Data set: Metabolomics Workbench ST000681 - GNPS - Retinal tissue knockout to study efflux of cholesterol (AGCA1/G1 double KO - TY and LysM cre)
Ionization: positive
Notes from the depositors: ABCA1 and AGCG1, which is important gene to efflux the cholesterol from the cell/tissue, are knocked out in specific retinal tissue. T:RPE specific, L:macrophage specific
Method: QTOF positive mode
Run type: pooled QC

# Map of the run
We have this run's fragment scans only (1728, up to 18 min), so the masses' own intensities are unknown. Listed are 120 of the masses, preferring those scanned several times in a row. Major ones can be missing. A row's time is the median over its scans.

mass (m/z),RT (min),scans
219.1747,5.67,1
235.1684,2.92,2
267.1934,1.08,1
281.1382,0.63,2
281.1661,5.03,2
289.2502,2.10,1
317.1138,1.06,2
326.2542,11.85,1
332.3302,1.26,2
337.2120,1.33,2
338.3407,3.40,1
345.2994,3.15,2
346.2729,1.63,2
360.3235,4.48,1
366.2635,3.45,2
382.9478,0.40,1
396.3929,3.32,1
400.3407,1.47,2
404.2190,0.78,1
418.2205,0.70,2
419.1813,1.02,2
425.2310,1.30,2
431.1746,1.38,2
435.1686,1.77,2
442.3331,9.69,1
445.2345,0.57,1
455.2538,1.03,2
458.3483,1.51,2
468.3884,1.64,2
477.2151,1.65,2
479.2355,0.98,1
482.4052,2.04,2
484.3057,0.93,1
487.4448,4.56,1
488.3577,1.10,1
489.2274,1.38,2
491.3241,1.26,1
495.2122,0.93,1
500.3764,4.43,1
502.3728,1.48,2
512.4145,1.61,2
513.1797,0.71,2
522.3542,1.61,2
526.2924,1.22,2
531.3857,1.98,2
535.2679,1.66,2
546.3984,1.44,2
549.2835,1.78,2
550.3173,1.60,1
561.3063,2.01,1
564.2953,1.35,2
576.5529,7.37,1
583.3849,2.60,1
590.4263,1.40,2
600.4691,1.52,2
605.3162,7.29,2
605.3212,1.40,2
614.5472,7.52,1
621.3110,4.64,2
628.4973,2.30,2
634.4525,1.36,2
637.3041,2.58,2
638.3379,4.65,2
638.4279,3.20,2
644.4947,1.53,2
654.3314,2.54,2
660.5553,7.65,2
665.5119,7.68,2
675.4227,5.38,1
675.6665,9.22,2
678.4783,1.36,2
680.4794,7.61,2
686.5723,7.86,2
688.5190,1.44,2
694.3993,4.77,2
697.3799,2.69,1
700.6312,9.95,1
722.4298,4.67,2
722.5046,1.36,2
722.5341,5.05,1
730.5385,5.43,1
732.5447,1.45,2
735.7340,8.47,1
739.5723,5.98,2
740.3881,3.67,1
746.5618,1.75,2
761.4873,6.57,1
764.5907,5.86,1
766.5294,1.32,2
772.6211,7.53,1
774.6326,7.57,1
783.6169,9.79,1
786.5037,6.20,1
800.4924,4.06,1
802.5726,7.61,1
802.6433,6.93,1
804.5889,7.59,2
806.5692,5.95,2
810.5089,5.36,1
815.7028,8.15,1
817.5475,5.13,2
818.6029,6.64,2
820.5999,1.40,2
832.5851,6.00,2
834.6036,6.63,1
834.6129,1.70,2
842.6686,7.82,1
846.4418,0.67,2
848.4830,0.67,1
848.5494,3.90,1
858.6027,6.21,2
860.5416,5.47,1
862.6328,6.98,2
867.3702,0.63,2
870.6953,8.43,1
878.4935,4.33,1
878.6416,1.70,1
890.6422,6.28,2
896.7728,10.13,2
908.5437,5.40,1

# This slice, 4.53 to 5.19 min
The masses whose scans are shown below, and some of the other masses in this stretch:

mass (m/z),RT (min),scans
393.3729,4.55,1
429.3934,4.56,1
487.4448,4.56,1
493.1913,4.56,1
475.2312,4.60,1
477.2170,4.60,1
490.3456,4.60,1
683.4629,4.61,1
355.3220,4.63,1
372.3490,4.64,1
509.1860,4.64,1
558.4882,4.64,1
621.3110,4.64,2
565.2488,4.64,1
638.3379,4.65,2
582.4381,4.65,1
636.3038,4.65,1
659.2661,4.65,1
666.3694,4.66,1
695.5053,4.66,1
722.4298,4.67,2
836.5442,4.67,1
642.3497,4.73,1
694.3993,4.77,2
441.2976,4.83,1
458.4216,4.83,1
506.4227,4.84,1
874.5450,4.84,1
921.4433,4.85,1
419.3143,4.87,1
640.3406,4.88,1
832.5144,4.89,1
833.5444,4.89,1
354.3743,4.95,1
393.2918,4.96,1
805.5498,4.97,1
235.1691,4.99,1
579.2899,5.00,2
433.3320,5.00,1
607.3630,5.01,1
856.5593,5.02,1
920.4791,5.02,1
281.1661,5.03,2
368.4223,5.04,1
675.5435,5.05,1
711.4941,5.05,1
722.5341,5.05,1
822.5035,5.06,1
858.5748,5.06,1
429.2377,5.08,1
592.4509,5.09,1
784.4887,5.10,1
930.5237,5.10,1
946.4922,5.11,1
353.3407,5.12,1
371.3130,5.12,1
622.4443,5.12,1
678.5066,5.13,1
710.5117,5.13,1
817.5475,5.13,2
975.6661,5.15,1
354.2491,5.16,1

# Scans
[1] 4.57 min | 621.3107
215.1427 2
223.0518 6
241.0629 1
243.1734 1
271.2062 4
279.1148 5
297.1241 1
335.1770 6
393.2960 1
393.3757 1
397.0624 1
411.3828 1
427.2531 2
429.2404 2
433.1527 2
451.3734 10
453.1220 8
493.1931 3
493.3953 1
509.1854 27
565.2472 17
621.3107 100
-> Ion C33H51O7P2+, likely [M+H]+ of C33H50O7P2; structure open. Likely class: Benzene and substituted derivatives.
Assigned peaks:
m/z 215.1427 C15H19O+
m/z 223.0518 C11H12O3P+
m/z 271.2062 C19H27O+
m/z 433.1527 C19H31O7P2+
m/z 453.1220 C21H27O7P2+
m/z 509.1854 C25H35O7P2+
m/z 565.2472 C29H43O7P2+ loss of C4H8
m/z 621.3107 C33H51O7P2+ (precursor)

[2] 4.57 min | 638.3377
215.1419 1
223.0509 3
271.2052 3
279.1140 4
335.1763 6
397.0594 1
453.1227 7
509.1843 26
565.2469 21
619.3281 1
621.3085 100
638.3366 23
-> Appears at about the same time as scan 1, and together they fit one molecule, C33H50O7P2, as [M+H]+ there and [M+NH4]+ here. The ion is then C33H54NO7P2+.
Assigned peaks:
m/z 279.1140 C15H20O3P+
m/z 453.1227 C21H27O7P2+
m/z 509.1843 C25H35O7P2+
m/z 565.2469 C29H43O7P2+ loss of C4H11N
m/z 621.3085 C33H51O7P2+ loss of NH3
m/z 638.3366 C33H54NO7P2+ (precursor)
Chance of each structure for C33H50O7P2 [M+NH4]+:
CC(C)(C)c1ccc(OP2OCC3(CO2)COP(=O)(Oc2ccc(C(C)(C)C)cc2C(C)(C)C)OC3)c(C(C)(C)C)c1 0.39
not listed 0.61

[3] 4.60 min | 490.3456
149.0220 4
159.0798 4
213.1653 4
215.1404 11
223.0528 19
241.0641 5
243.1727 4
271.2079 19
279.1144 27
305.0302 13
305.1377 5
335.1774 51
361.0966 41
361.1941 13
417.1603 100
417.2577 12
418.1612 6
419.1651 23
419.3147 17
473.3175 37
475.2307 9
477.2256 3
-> Best ion formula, uncertain: C29H49NO3P+. This scan alone may not settle the call.

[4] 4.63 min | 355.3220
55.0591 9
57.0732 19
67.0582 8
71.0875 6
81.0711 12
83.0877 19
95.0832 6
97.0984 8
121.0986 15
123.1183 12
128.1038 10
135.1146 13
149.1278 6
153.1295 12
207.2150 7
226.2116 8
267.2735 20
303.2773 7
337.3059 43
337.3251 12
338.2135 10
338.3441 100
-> Best ion formula, uncertain: C22H43O3+. This ion alone may not settle the call. Some main peaks are unassigned, so the spectrum may be mixed.

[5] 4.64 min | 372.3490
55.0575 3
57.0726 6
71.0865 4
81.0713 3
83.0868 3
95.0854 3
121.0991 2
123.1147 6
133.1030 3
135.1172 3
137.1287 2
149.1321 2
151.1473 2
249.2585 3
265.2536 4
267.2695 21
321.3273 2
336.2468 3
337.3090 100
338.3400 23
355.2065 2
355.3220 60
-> Ion C22H46NO3+, likely [M+NH4]+ of C22H42O3; structure open.
Assigned peaks:
m/z 267.2695 C18H35O+
m/z 337.3090 C22H41O2+ loss of H2O + NH3
m/z 355.3220 C22H43O3+ loss of NH3

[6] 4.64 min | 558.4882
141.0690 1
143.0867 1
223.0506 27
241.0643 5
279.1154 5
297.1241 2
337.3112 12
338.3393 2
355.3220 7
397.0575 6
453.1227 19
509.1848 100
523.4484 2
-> Best ion formula, uncertain: C36H64NO3+. This scan alone may not settle the call. Some main peaks are unassigned, so the spectrum may be mixed.

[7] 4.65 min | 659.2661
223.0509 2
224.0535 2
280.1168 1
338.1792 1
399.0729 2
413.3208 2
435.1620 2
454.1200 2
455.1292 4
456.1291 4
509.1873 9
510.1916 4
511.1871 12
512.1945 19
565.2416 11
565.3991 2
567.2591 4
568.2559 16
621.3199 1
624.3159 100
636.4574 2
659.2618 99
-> Comes out with scan 1, and together they fit one molecule, C33H50O7P2, as [M+H]+ there and [M+K]+ here. The ion is then C33H50KO7P2+.

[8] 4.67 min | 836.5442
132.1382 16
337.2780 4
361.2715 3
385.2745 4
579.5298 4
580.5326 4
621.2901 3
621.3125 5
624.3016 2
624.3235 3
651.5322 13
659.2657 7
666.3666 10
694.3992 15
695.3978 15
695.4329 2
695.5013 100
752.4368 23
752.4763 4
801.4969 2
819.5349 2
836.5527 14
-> Best ion formula, uncertain: C46H79NO10P+. Likely class: Glycerophospholipids.
Assigned peaks:
m/z 695.5013 C40H72O7P+

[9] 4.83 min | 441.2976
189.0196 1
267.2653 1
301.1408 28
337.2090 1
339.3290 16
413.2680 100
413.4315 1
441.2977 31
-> [M+Na]+ of C26H42O4; a weak lead is Diisononyl phthalate, CC(C)CCCCCCOC(=O)c1ccccc1C(=O)OCCCCCCC(C)C or something close to it. This ion alone may not settle the call.
Assigned peaks:
m/z 301.1408 C16H22NaO4+
m/z 413.2680 C24H38NaO4+ loss of C2H4
m/z 441.2977 C26H42NaO4+ (precursor)

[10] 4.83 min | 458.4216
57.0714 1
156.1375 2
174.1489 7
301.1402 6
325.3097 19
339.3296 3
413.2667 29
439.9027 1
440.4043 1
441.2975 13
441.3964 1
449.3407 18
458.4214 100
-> Best ion formula, uncertain: C27H56NO4+.

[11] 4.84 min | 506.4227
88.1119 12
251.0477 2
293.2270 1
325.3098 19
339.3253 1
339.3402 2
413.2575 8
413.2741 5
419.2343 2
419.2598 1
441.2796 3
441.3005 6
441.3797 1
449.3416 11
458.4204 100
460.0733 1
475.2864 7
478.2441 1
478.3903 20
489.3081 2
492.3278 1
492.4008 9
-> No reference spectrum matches. Tentative formulas, best first: C31H56NO4+, score 0.51. Assuming C31H56NO4+: assigned ions: 492.4008 C30H54NO4+, 478.3903 C29H52NO4+, 325.3098 C21H41O2+, 88.1119 C5H14N+. Precursor loses C2H4 to 478.3903.

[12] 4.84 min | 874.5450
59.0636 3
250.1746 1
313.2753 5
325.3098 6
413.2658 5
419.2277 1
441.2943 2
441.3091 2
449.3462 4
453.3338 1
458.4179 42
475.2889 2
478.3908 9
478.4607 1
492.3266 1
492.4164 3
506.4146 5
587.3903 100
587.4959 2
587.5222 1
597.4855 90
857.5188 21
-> Best ion formula, uncertain: C45H81NO13P+.
Assigned peaks:
m/z 325.3098 C21H41O2+
m/z 458.4179 C27H56NO4+
m/z 478.3908 C29H52NO4+
m/z 857.5188 C45H78O13P+ loss of NH3

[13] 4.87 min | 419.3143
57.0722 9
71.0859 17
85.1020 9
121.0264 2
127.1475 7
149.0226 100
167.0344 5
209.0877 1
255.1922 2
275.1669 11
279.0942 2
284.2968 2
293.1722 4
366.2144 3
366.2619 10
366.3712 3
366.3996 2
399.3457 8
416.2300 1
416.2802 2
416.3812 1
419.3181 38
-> Appears at about the same time as scan 9, and the two masses fit one molecule, C26H42O4, as [M+Na]+ there and [M+H]+ here. [M+H]+ of C26H42O4; a weak lead is Diisononyl phthalate, CC(C)CCCCCCOC(=O)c1ccccc1C(=O)OCCCCCCC(C)C or something close to it. Likely class: Benzene and substituted derivatives. This scan alone may not settle the call.
Assigned peaks:
m/z 71.0859 C5H11+
m/z 85.1020 C6H13+
m/z 127.1475 C9H19+
m/z 149.0226 C8H5O3+
m/z 167.0344 C8H7O4+
m/z 419.3181 C26H43O4+ (precursor)
Chance of each structure for C26H42O4 [M+H]+:
Diisononyl phthalate, CC(C)CCCCCCOC(=O)c1ccccc1C(=O)OCCCCCCC(C)C 0.34
Dinonyl phthalate, CCCCCCCCCOC(=O)c1ccccc1C(=O)OCCCCCCCCC 0.10
Bis(3,5,5-trimethylhexyl) phthalate, CC(CCOC(=O)c1ccccc1C(=O)OCCC(C)CC(C)(C)C)CC(C)(C)C 0.04
Di(2,6-dimethyl-4-heptyl) phthalate, CC(C)CC(CC(C)C)OC(=O)c1ccccc1C(=O)OC(CC(C)C)CC(C)C 0.03
bis(4,6-dimethylheptyl) benzene-1,2-dicarboxylate, CC(C)CC(C)CCCOC(=O)c1ccccc1C(=O)OCCCC(C)CC(C)C 0.03
not listed 0.46

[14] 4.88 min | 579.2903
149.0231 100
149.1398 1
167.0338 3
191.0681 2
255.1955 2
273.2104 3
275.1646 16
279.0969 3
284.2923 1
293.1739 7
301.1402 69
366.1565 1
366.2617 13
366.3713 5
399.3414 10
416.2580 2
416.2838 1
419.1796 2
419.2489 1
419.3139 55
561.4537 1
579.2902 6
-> Best ion formula, uncertain: C32H44NaO8+. This scan alone may not settle the call.
Assigned peaks:
m/z 149.0231 C8H5O3+
m/z 275.1646 C17H23O3+
m/z 293.1739 C17H25O4+
m/z 301.1402 C16H22NaO4+
m/z 579.2902 C32H44NaO8+ (precursor)

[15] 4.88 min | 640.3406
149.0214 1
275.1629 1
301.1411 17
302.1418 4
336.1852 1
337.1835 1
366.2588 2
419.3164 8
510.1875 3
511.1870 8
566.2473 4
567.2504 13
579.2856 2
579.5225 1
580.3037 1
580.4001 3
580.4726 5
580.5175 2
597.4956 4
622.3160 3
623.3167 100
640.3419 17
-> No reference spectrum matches. Tentative formulas, best first: C35H50N3O6S+, score 0.11.

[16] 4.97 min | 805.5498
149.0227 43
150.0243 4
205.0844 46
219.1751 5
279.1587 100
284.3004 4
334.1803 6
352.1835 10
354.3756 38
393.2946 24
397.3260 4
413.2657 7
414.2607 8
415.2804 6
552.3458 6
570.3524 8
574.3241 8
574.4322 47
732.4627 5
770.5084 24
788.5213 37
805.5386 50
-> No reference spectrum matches. No formula scored well. Precursor loses NH3 to 788.5213, H2O + NH3 to 770.5084.

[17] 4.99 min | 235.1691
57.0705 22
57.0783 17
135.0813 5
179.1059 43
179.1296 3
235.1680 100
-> Likely 3,5-Ditert-butyl-4-hydroxybenzaldehyde, CC(C)(C)c1cc(C=O)cc(C(C)(C)C)c1O (C15H22O2, [M+H]+).
Assigned peaks:
m/z 57.0705 C4H9+ (piece *C(C)(C)C)
m/z 135.0813 C9H11O+
m/z 179.1059 C11H15O2+ (piece *c1cc(C=O)cc(C(C)(C)C)c1O)
m/z 235.1680 C15H23O2+ (precursor)
Chance of each structure for C15H22O2 [M+H]+:
3,5-Ditert-butyl-4-hydroxybenzaldehyde, CC(C)(C)c1cc(C=O)cc(C(C)(C)C)c1O 0.72
3,5-Di-tert-butylsalicylaldehyde, CC(C)(C)c1cc(C=O)c(O)c(C(C)(C)C)c1 0.17
not listed 0.11

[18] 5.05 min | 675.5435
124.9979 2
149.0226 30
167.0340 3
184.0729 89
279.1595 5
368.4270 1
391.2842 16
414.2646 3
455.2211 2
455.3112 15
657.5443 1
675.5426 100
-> [M+H]+ of SM 32:1;O2, C37H75N2O6P (rule-based lipid annotation).
Assigned peaks:
m/z 149.0226 C8H5O3+
m/z 184.0729 C5H15NO4P+
m/z 675.5426 C37H76N2O6P+ (precursor)

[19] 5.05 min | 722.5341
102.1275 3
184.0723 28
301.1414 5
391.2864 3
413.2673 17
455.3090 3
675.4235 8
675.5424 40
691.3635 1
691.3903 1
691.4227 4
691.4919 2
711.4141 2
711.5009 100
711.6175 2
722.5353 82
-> Best ion formula, uncertain: C38H77NO9P+.

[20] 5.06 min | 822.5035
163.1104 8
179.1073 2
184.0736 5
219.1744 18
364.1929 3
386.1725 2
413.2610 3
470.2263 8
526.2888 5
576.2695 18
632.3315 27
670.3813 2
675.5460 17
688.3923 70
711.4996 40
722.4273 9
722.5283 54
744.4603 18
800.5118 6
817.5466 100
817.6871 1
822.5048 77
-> Best ion formula, uncertain: C48H69N3NaO7+. This ion alone may not settle the call.
Assigned peaks:
m/z 219.1744 C15H23O+
m/z 822.5048 C48H69N3NaO7+ (precursor)

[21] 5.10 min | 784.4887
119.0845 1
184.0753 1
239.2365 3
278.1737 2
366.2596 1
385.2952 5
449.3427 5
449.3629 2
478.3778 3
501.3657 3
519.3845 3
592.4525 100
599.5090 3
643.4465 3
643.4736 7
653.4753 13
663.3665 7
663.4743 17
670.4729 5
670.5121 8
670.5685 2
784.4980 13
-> Best ion formula, uncertain: C45H71NO8P+. This scan alone may not settle the call.
Assigned peaks:
m/z 385.2952 C22H41O5+
m/z 449.3427 C31H45O2+
m/z 643.4736 C43H63O4+
m/z 663.4743 C39H68O6P+
m/z 784.4980 C45H71NO8P+ (precursor)

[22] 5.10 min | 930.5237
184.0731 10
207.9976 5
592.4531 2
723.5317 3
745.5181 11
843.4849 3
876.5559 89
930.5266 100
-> Best ion formula, uncertain: C52H78NNaO10P+. This ion alone may not settle the call.

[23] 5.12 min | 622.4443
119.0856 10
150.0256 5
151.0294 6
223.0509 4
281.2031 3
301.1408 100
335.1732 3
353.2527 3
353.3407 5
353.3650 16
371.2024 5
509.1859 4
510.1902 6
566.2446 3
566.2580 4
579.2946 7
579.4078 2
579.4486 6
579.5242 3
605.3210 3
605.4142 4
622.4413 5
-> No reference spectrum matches. Tentative formulas, best first: C32H65NO8P+, score 0.41; C34H60N3O7+, score 0.33. By mass alone: 119.0856 C9H11+.

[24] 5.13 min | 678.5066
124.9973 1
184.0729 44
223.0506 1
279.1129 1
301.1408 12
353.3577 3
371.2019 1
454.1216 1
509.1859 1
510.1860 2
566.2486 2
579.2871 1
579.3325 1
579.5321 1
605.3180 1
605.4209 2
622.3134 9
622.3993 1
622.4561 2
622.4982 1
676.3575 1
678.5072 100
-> [M+H]+ of PC 28:0, C36H72NO8P (rule-based lipid annotation).
Assigned peaks:
m/z 184.0729 C5H15NO4P+
m/z 301.1408 C11H26O7P+
m/z 678.5072 C36H73NO8P+ (precursor)

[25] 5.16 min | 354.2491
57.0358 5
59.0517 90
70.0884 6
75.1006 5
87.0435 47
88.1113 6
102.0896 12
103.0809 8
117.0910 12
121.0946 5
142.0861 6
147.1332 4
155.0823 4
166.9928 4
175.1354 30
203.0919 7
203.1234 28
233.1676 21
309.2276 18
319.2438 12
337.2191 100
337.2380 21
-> Best ion formula, uncertain: C16H36NO7+. This spectrum alone may not be enough to confirm it.

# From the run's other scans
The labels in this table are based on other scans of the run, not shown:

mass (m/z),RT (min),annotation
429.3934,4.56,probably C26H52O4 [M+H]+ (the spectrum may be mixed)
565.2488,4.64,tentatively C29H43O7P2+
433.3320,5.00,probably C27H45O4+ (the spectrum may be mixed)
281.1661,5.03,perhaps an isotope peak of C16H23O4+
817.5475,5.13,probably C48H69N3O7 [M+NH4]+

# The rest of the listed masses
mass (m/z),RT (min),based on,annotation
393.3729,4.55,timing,probably [M+H-2H2O]+ of the molecule that gives 429.3934 (C26H52O4)
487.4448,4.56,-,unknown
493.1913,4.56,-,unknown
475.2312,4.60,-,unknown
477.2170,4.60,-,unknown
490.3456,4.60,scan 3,tentatively C29H49NO3P+
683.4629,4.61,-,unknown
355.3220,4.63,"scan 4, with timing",probably [M+H]+ of the molecule that gives 372.3490 (C22H42O3)
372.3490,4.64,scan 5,probably C22H42O3 [M+NH4]+
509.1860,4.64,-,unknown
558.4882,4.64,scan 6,tentatively C36H64NO3+ (the spectrum may be mixed)
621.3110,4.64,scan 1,probably C33H50O7P2 [M+H]+
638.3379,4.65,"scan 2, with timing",probably [M+NH4]+ of the molecule that gives 621.3110 (C33H50O7P2)
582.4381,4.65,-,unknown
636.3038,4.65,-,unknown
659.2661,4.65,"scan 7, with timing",probably [M+K]+ of the molecule that gives 621.3110 (C33H50O7P2)
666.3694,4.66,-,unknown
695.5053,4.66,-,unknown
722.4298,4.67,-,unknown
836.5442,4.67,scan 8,tentatively C46H79NO10P+
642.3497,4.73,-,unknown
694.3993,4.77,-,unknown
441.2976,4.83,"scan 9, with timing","probably [M+Na]+ of the molecule that gives 419.3143 (tentatively Diisononyl phthalate or an isomer), usually a lab contaminant"
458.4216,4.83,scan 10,tentatively C27H56NO4+
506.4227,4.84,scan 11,unknown
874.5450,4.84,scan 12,tentatively C45H81NO13P+
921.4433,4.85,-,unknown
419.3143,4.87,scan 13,"tentatively Diisononyl phthalate or an isomer, C26H42O4 [M+H]+, usually a lab contaminant"
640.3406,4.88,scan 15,unknown
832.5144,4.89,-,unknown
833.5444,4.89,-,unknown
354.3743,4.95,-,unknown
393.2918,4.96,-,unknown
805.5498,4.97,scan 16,unknown
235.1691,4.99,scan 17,"likely 3,5-Ditert-butyl-4-hydroxybenzaldehyde, C15H22O2 [M+H]+, usually a lab contaminant"
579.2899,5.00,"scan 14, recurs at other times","tentatively C32H44NaO8+ (perhaps background, or a peak's tail)"
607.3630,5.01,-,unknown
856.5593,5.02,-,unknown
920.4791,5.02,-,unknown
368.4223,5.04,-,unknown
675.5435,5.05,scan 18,"SM 32:1;O2, C37H75N2O6P [M+H]+"
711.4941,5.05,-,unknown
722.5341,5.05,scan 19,tentatively C38H77NO9P+
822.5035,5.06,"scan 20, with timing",probably [M+Na]+ of the molecule that gives 817.5475 (C48H69N3O7)
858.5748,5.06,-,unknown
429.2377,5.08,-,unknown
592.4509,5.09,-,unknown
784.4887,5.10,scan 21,tentatively C45H71NO8P+
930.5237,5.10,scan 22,tentatively C52H78NNaO10P+
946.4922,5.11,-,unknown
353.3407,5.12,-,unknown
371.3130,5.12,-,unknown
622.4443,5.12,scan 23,unknown
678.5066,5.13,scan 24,"PC 28:0, C36H72NO8P [M+H]+"
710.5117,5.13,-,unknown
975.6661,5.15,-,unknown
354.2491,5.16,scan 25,tentatively C16H36NO7+

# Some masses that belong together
- At 4.56 min, 2 masses probably come from one molecule, C26H52O4: 429.3934 [M+H]+ and 393.3729 [M+H-2H2O]+.
- At 4.64 min, 2 masses probably come from one molecule, C22H42O3: 372.3490 [M+NH4]+ and 355.3220 [M+H]+.
- At 4.64 min, 3 masses probably come from one molecule, C33H50O7P2: 621.3110 [M+H]+, 638.3379 [M+NH4]+ and 659.2661 [M+K]+.
- At 4.87 min, 2 masses probably come from one molecule, tentatively Diisononyl phthalate or an isomer (C26H42O4), usually a lab contaminant: 419.3143 [M+H]+ and 441.2976 [M+Na]+.
- At 5.13 min, 2 masses probably come from one molecule, C48H69N3O7: 817.5475 [M+NH4]+ and 822.5035 [M+Na]+.